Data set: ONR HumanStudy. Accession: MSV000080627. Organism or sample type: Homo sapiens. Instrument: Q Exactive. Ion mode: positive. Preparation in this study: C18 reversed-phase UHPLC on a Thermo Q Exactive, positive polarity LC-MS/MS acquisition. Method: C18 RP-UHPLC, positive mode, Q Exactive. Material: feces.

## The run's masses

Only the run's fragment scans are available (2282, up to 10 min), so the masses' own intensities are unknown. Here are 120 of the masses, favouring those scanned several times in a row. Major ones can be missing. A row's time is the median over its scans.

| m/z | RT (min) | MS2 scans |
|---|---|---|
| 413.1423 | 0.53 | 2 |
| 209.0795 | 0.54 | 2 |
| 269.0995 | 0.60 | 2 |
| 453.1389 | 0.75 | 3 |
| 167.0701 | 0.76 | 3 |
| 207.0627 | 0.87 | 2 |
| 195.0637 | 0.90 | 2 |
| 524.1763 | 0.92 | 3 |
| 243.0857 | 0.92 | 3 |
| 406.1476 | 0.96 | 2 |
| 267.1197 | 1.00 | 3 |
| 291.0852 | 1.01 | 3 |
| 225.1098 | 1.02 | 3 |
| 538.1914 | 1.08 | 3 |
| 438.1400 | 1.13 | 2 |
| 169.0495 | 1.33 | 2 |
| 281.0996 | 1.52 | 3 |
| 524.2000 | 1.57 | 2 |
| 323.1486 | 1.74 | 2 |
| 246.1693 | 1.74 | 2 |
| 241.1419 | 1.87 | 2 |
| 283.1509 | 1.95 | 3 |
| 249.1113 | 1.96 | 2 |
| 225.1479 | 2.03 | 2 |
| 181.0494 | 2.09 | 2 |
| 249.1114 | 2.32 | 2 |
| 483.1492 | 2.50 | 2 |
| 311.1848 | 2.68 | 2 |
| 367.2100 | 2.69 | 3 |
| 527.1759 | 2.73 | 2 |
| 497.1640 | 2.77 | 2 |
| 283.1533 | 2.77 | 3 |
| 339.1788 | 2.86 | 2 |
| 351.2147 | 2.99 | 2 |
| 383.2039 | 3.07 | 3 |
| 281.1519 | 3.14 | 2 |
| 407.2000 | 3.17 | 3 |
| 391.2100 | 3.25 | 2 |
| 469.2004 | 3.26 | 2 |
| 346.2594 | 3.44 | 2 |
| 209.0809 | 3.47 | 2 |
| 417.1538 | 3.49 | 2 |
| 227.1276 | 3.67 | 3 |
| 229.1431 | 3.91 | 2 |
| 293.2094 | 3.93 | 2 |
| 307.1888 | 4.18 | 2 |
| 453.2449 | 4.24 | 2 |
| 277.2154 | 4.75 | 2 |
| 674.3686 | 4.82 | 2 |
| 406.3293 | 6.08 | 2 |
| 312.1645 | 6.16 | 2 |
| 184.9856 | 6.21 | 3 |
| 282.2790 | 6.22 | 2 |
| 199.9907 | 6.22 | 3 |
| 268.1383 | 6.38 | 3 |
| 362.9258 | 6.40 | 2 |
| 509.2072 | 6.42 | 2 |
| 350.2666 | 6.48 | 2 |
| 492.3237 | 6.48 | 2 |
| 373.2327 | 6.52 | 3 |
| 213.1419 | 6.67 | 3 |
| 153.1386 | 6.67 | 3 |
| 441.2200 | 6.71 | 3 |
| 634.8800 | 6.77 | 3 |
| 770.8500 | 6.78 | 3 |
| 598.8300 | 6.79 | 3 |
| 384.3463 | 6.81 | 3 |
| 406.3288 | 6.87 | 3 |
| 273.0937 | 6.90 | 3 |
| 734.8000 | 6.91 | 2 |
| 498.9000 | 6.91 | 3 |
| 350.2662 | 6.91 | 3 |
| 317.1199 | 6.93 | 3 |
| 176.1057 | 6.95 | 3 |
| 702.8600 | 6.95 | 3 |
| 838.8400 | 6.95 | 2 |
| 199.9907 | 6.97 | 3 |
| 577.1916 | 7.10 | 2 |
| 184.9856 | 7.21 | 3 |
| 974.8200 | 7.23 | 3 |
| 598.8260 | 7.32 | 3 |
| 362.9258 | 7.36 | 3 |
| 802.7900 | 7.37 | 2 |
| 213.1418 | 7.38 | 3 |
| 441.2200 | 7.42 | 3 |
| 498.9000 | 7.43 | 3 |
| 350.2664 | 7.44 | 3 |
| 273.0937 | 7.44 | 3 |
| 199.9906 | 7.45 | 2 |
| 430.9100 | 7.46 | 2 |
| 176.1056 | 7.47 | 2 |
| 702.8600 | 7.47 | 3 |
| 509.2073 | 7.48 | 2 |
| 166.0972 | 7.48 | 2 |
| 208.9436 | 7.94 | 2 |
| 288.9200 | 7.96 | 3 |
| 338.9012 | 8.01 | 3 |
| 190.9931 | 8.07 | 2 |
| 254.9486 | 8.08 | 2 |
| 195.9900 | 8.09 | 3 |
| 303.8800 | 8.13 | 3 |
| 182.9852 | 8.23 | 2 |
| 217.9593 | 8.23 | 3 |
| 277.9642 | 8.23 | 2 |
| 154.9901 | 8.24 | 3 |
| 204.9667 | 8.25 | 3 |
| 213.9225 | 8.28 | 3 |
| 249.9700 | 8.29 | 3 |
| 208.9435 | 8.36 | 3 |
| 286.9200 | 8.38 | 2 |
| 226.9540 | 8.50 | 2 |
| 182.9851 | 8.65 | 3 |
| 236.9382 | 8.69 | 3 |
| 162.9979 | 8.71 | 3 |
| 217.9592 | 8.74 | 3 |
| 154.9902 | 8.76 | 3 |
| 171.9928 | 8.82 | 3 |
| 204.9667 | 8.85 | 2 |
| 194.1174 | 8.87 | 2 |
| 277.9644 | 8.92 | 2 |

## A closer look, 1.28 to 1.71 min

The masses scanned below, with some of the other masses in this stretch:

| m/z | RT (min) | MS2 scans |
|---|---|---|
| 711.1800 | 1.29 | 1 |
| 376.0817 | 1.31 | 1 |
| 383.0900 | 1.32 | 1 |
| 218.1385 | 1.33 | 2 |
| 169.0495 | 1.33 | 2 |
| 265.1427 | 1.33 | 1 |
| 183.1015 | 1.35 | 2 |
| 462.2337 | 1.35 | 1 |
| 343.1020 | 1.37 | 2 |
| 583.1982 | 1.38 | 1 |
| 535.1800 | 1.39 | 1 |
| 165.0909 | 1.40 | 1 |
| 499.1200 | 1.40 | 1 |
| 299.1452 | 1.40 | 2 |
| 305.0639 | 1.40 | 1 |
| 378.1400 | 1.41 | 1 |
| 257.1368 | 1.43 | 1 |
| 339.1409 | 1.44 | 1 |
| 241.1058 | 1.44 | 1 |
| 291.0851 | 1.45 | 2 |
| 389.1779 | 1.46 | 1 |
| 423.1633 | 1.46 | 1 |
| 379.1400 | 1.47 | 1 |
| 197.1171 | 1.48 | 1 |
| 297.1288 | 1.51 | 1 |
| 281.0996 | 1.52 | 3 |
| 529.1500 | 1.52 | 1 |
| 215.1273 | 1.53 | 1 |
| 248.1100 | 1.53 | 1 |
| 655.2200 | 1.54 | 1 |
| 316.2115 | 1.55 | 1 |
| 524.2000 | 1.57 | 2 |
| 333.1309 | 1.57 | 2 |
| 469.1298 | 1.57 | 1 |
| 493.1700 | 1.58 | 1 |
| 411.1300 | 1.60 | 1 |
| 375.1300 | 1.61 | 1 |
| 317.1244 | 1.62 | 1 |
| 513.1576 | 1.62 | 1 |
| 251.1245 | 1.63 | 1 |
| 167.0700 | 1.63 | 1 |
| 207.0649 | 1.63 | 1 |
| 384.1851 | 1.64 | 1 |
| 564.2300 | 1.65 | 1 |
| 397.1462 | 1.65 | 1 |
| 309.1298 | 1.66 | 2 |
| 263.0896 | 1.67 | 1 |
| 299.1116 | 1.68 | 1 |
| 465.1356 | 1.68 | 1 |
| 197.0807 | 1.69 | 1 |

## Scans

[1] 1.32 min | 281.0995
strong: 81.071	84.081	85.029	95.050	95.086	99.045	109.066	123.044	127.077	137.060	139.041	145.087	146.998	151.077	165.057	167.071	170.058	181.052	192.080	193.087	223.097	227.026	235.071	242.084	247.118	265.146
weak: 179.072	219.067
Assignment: Fragments with one fitting formula: 109.066 C7H9O+, 99.045 C5H7O2+, 95.086 C7H11+, 85.029 C4H5O2+, 84.081 C5H10N+, 81.071 C6H9+. Possible markers: 84.081 (lysine or pipecolate immonium). No confident formula. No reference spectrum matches.

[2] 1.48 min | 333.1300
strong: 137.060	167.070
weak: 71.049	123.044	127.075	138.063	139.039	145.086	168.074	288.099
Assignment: Composition C18H21O6+; not identified further.
Annotated peaks: 123.044 = C7H7O2+ | 127.075 = C7H11O2+ | 137.060 = C8H9O2+ | 145.086 = C7H13O3+ | 167.070 = C9H11O3+

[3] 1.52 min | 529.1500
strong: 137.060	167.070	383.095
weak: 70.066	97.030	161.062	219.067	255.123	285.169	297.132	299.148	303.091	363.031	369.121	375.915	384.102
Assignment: Best ion formula, uncertain: C21H30NaO14+. Another ion of the same compound would help confirm this.
Annotated peaks: 97.030 = C5H5O2+ | 137.060 = C8H9O2+ | 167.070 = C9H11O3+ | 255.123 = C13H19O5+ | 303.091 = C9H19O11+ | 369.121 = C17H21O9+ | 383.095 = C15H20NaO10+

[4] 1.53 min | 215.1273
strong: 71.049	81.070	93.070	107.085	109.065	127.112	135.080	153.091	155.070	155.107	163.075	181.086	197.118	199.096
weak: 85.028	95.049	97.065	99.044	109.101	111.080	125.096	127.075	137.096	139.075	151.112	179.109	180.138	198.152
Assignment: Composition C11H19O4+; not identified further.
Annotated peaks: 71.049 = C4H7O+ | 81.070 = C6H9+ | 85.028 = C4H5O2+ | 93.070 = C7H9+ | 95.049 = C6H7O+ | 97.065 = C6H9O+ | 99.044 = C5H7O2+ | 107.085 = C8H11+ | 109.065 = C7H9O+ | 109.101 = C8H13+ | 111.080 = C7H11O+ | 127.075 = C7H11O2+ | 127.112 = C8H15O+ | 135.080 = C9H11O+ | 137.096 = C9H13O+ | 139.075 = C8H11O2+ | 151.112 = C10H15O+ | 153.091 = C9H13O2+ | 155.070 = C8H11O3+ | 155.107 = C9H15O2+ | 163.075 = C10H11O2+ | 181.086 = C10H13O3+ | 197.118 = C11H17O3+ | 199.096 = C10H15O4+

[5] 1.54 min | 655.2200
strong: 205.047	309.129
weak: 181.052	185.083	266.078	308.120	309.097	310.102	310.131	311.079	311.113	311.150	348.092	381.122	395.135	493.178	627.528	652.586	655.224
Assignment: C28H40NaO16+; most likely C14H20O8 as [2M+Na]+. No structure assigned. Another ion of the same compound would help confirm this.
Annotated peaks: 205.047 = C9H10NaO4+ | 309.097 = C15H17O7+ | 311.113 = C15H19O7+ | 311.150 = C16H23O6+ | 395.135 = C19H23O9+ | 493.178 = C17H33O16+ | 655.224 = C28H40NaO16+ (precursor)

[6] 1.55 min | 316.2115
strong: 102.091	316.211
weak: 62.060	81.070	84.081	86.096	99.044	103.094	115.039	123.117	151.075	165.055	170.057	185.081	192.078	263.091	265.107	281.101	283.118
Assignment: C16H30NO5+; most likely C16H29NO5 as [M+H]+. No structure assigned.
Chance of each structure for C16H29NO5 [M+H]+: 10% COC(=O)CCC(=O)OCCN1C(C)(C)CC(O)CC1(C)C | 4% CC1(C)CC(OC(=O)CCCC(=O)O)CC(C)(C)N1CCO (in silico) | 4% COC(=O)CCC(=O)OC1CC(C)(C)N(CCO)C(C)(C)C1 (in silico) | 82% other
Annotated peaks: 62.060 = C2H8NO+ | 81.070 = C6H9+ | 84.081 = C5H10N+ | 86.096 = C5H12N+ | 102.091 = C5H12NO+ | 123.117 = C9H15+ | 316.211 = C16H30NO5+ (precursor)

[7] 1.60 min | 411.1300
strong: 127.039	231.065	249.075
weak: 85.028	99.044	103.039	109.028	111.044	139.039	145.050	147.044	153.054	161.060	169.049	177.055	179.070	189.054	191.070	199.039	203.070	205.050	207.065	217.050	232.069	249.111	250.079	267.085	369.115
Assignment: Composition C19H23O10+; not identified further.
Annotated peaks: 85.028 = C4H5O2+ | 99.044 = C5H7O2+ | 103.039 = C4H7O3+ | 109.028 = C6H5O2+ | 111.044 = C6H7O2+ | 127.039 = C6H7O3+ | 139.039 = C7H7O3+ | 145.050 = C6H9O4+ | 147.044 = C9H7O2+ | 153.054 = C8H9O3+ | 161.060 = C10H9O2+ | 169.049 = C8H9O4+ | 177.055 = C10H9O3+ | 179.070 = C10H11O3+ | 189.054 = C11H9O3+ | 191.070 = C11H11O3+ | 199.039 = C12H7O3+ | 203.070 = C12H11O3+ | 205.050 = C11H9O4+ | 207.065 = C11H11O4+ | 217.050 = C12H9O4+ | 231.065 = C13H11O4+ | 249.075 = C13H13O5+ | 249.111 = C14H17O4+ | 267.085 = C13H15O6+ | 369.115 = C17H21O9+

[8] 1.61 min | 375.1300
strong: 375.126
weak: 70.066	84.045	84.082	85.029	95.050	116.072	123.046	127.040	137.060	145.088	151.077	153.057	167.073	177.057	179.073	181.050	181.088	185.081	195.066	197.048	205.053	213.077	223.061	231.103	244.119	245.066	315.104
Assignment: Neutral losses: C6H10O5 to 213.077, C6H12O6 to 195.066. Fragments with one fitting formula: 116.072 C5H10NO2+, 95.050 C6H7O+, 85.029 C4H5O2+, 84.082 C5H10N+, 84.045 C4H6NO+, 70.066 C4H8N+. Possible markers: 84.082 (lysine or pipecolate immonium), 84.045 (glutamate or glutamine fragment). No confident formula. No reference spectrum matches.

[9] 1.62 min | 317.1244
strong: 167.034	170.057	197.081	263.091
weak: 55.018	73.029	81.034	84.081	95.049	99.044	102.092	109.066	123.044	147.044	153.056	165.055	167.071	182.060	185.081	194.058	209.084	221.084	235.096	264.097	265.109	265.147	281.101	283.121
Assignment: C14H21O8+; most likely C14H20O8 as [M+H]+. No structure assigned.
Annotated peaks: 55.018 = C3H3O+ | 73.029 = C3H5O2+ | 81.034 = C5H5O+ | 95.049 = C6H7O+ | 99.044 = C5H7O2+ | 109.066 = C7H9O+ | 123.044 = C7H7O2+ | 147.044 = C9H7O2+ | 165.055 = C9H9O3+ | 167.034 = C8H7O4+ | 167.071 = C9H11O3+ | 185.081 = C9H13O4+ | 197.081 = C10H13O4+ | 235.096 = C13H15O4+ | 263.091 = C14H15O5+ | 281.101 = C14H17O6+

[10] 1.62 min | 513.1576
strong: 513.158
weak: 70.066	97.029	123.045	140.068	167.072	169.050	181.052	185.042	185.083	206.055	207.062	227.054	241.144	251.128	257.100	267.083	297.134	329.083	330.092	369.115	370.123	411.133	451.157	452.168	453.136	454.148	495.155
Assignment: C21H30NaO13+; most likely C21H30O13 as [M+Na]+. No structure assigned. Class: Saccharolipids.
Chance of each structure for C21H30O13 [M+Na]+: 15% COc1cc(CO)cc(OC)c1OC1OC(COC(=O)CC(C)(O)CC(=O)O)C(O)C(O)C1O (in silico) | 6% COc1cc(OC2OC(COC(=O)CC(C)(O)CC(=O)O)C(O)C(O)C2O)cc(OC)c1OC (in silico) | 79% other
Annotated peaks: 97.029 = C5H5O2+ | 123.045 = C7H7O2+ | 169.050 = C8H9O4+ | 185.042 = C6H10NaO5+ | 207.062 = C9H12NaO4+ | 241.144 = C13H21O4+ | 251.128 = C14H19O4+ | 267.083 = C11H16NaO6+ | 297.134 = C15H21O6+ | 329.083 = C12H18NaO9+ | 451.157 = C20H28NaO10+ | 453.136 = C19H26NaO11+ | 513.158 = C21H30NaO13+ (precursor)

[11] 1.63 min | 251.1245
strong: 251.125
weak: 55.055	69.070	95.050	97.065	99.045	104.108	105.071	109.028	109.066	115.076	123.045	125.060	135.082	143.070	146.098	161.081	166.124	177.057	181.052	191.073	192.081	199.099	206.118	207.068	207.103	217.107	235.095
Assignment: Best ion formula, uncertain: C12H20NaO4+.
Annotated peaks: 55.055 = C4H7+ | 69.070 = C5H9+ | 95.050 = C6H7O+ | 97.065 = C6H9O+ | 99.045 = C5H7O2+ | 105.071 = C8H9+ | 109.028 = C6H5O2+ | 109.066 = C7H9O+ | 115.076 = C6H11O2+ | 123.045 = C7H7O2+ | 125.060 = C7H9O2+ | 143.070 = C7H11O3+ | 161.081 = C7H13O4+ | 235.095 = C11H16NaO4+ | 251.125 = C12H20NaO4+ (precursor)

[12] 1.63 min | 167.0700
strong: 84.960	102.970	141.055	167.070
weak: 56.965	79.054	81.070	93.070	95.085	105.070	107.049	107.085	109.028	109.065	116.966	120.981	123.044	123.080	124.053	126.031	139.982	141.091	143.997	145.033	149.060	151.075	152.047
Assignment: Composition C9H11O3+; not identified further. May be an in-source fragment.

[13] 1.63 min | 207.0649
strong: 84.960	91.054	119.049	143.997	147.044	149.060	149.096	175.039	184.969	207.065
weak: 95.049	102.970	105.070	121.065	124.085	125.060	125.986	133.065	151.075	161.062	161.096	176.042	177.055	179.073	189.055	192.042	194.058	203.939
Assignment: Composition C11H11O4+; not identified further.
Annotated peaks: 91.054 = C7H7+ | 95.049 = C6H7O+ | 105.070 = C8H9+ | 119.049 = C8H7O+ | 121.065 = C8H9O+ | 125.060 = C7H9O2+ | 133.065 = C9H9O+ | 147.044 = C9H7O2+ | 149.060 = C9H9O2+ | 151.075 = C9H11O2+ | 175.039 = C10H7O3+ | 177.055 = C10H9O3+ | 189.055 = C11H9O3+ | 207.065 = C11H11O4+ (precursor)

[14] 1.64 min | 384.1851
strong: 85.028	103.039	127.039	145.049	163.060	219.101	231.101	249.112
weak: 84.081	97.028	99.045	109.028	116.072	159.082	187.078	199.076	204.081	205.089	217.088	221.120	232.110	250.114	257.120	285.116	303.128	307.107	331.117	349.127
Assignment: C15H30NO10+; most likely C15H26O10 as [M+NH4]+. No structure assigned. Class: Saccharolipids.
Chance of each structure for C15H26O10 [M+NH4]+: 21% CC(C)OC1OC(COC(=O)CC(C)(O)CC(=O)O)C(O)C(O)C1O | 13% CC(C)OC1OC(CO)C(OC(=O)CC(C)(O)CC(=O)O)C(O)C1O | 66% other
Annotated peaks: 85.028 = C4H5O2+ | 97.028 = C5H5O2+ | 99.045 = C5H7O2+ | 103.039 = C4H7O3+ | 109.028 = C6H5O2+ | 127.039 = C6H7O3+ | 145.049 = C6H9O4+ | 163.060 = C6H11O5+ | 199.076 = C13H11O2+ | 204.081 = C15H10N+ | 219.101 = C13H15O3+ | 249.112 = C14H17O4+ | 285.116 = C10H21O9+ | 303.128 = C10H23O10+

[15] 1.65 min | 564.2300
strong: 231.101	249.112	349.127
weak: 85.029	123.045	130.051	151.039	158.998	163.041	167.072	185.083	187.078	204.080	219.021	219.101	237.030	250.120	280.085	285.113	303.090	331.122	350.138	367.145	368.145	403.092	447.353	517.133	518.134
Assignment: Fragments with one fitting formula: 123.045 C7H7O2+, 85.029 C4H5O2+. No confident formula. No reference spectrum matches.

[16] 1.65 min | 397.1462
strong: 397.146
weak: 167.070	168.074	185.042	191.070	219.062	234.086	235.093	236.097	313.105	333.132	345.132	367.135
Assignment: Tentatively Dihydrosyringin, COc1cc(CCCO)cc(OC)c1OC1OC(CO)C(O)C(O)C1O or a related isomer (C17H26O9, [M+Na]+).
Chance of each structure for C17H26O9 [M+Na]+: 41% Dihydrosyringin, COc1cc(CCCO)cc(OC)c1OC1OC(CO)C(O)C(O)C1O | 59% other
Annotated peaks: 167.070 = C9H11O3+ | 185.042 = C6H10NaO5+ | 191.070 = C11H11O3+ | 219.062 = C10H12NaO4+ | 235.093 = C11H16NaO4+ | 367.135 = C16H24NaO8+ | 397.146 = C17H26NaO9+ (precursor)

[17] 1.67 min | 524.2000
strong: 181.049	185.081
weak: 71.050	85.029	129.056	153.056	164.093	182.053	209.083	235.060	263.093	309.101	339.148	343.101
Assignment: C21H34NO14+; most likely C21H30O14 as [M+NH4]+. No structure assigned.
Annotated peaks: 71.050 = C4H7O+ | 85.029 = C4H5O2+ | 181.049 = C9H9O4+ | 185.081 = C9H13O4+ | 235.060 = C12H11O5+ | 343.101 = C15H19O9+

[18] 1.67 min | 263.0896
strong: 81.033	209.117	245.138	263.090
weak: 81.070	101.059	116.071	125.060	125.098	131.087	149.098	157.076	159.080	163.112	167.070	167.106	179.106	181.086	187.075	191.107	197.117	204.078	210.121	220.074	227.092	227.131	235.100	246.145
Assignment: Fragments with one fitting formula: 116.071 C5H10NO2+, 81.070 C6H9+. No confident formula. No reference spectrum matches.

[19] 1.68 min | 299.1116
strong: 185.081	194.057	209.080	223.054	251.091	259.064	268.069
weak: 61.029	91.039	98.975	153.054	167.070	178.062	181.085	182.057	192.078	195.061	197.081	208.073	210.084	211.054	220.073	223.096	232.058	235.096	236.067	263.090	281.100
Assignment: Composition C14H19O7+; not identified further.
Annotated peaks: 61.029 = C2H5O2+ | 91.039 = C3H7O3+ | 153.054 = C8H9O3+ | 167.070 = C9H11O3+ | 181.085 = C10H13O3+ | 185.081 = C9H13O4+ | 197.081 = C10H13O4+ | 209.080 = C11H13O4+ | 223.096 = C12H15O4+ | 235.096 = C13H15O4+ | 251.091 = C13H15O5+ | 263.090 = C14H15O5+ | 281.100 = C14H17O6+

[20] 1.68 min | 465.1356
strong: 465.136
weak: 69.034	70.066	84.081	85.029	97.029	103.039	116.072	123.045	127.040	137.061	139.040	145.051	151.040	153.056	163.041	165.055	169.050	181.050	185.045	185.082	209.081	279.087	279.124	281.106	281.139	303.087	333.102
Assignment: Fragments with one fitting formula: 123.045 C7H7O2+, 116.072 C5H10NO2+, 103.039 C4H7O3+, 85.029 C4H5O2+, 84.081 C5H10N+, 70.066 C4H8N+. Possible markers: 84.081 (lysine or pipecolate immonium), 70.066 (proline immonium). No confident formula. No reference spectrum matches.

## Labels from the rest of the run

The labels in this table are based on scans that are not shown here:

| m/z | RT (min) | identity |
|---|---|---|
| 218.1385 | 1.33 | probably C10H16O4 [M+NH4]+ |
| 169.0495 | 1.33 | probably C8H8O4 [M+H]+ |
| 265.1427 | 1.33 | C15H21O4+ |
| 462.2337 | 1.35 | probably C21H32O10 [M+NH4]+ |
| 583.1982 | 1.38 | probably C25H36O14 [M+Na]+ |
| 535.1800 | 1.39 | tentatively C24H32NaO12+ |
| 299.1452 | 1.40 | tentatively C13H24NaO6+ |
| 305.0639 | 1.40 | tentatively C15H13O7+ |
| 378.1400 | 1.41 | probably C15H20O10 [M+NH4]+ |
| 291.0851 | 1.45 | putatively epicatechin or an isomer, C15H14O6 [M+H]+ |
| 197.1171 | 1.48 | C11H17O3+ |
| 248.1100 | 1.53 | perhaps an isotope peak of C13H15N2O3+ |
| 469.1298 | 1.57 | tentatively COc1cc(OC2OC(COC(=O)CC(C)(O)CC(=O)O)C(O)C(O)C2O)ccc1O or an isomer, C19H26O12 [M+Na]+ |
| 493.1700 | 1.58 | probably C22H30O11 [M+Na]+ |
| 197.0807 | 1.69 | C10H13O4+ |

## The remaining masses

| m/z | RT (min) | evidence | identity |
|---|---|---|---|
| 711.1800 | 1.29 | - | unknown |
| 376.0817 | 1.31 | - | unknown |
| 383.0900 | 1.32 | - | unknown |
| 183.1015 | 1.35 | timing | probably [M+H-H2O]+ of the molecule that gives 218.1385 (C10H16O4) |
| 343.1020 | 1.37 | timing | probably [M+H-H2O]+ of the molecule that gives 378.1400 (C15H20O10) |
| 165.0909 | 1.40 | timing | probably [M+H-2H2O]+ of the molecule that gives 218.1385 (C10H16O4) |
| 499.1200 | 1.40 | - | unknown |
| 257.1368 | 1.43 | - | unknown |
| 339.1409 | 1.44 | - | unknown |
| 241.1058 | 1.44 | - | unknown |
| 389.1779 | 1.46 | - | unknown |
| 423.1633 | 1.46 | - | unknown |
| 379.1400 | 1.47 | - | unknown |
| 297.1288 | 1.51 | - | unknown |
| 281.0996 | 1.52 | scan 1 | unknown |
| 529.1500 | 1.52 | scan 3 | tentatively C21H30NaO14+ |
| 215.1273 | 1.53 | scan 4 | C11H19O4+ |
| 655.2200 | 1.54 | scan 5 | probably C14H20O8 [2M+Na]+ |
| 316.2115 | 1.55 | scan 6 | probably C16H29NO5 [M+H]+ |
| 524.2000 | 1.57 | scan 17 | probably C21H30O14 [M+NH4]+ |
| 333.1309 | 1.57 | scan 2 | C18H21O6+ |
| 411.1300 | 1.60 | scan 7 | C19H23O10+ |
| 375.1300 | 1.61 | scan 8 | unknown |
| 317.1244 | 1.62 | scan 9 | probably C14H20O8 [M+H]+ |
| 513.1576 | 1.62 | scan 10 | probably C21H30O13 [M+Na]+ |
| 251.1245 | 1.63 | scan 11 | tentatively C12H20NaO4+ |
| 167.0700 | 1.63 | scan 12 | probably C9H11O3+ |
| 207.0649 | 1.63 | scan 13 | C11H11O4+ |
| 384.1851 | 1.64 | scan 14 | probably C15H26O10 [M+NH4]+ |
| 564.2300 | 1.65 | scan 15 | unknown |
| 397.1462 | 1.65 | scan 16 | tentatively Dihydrosyringin or an isomer, C17H26O9 [M+Na]+ |
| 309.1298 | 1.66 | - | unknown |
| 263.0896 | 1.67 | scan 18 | unknown |
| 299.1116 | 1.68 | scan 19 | C14H19O7+ |
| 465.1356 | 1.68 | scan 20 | unknown |

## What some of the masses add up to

- At 1.33 min, 3 masses probably come from one molecule, C10H16O4: 218.1385 [M+NH4]+, 183.1015 [M+H-H2O]+ and 165.0909 [M+H-2H2O]+.
- At 1.41 min, 2 masses probably come from one molecule, C15H20O10: 378.1400 [M+NH4]+ and 343.1020 [M+H-H2O]+.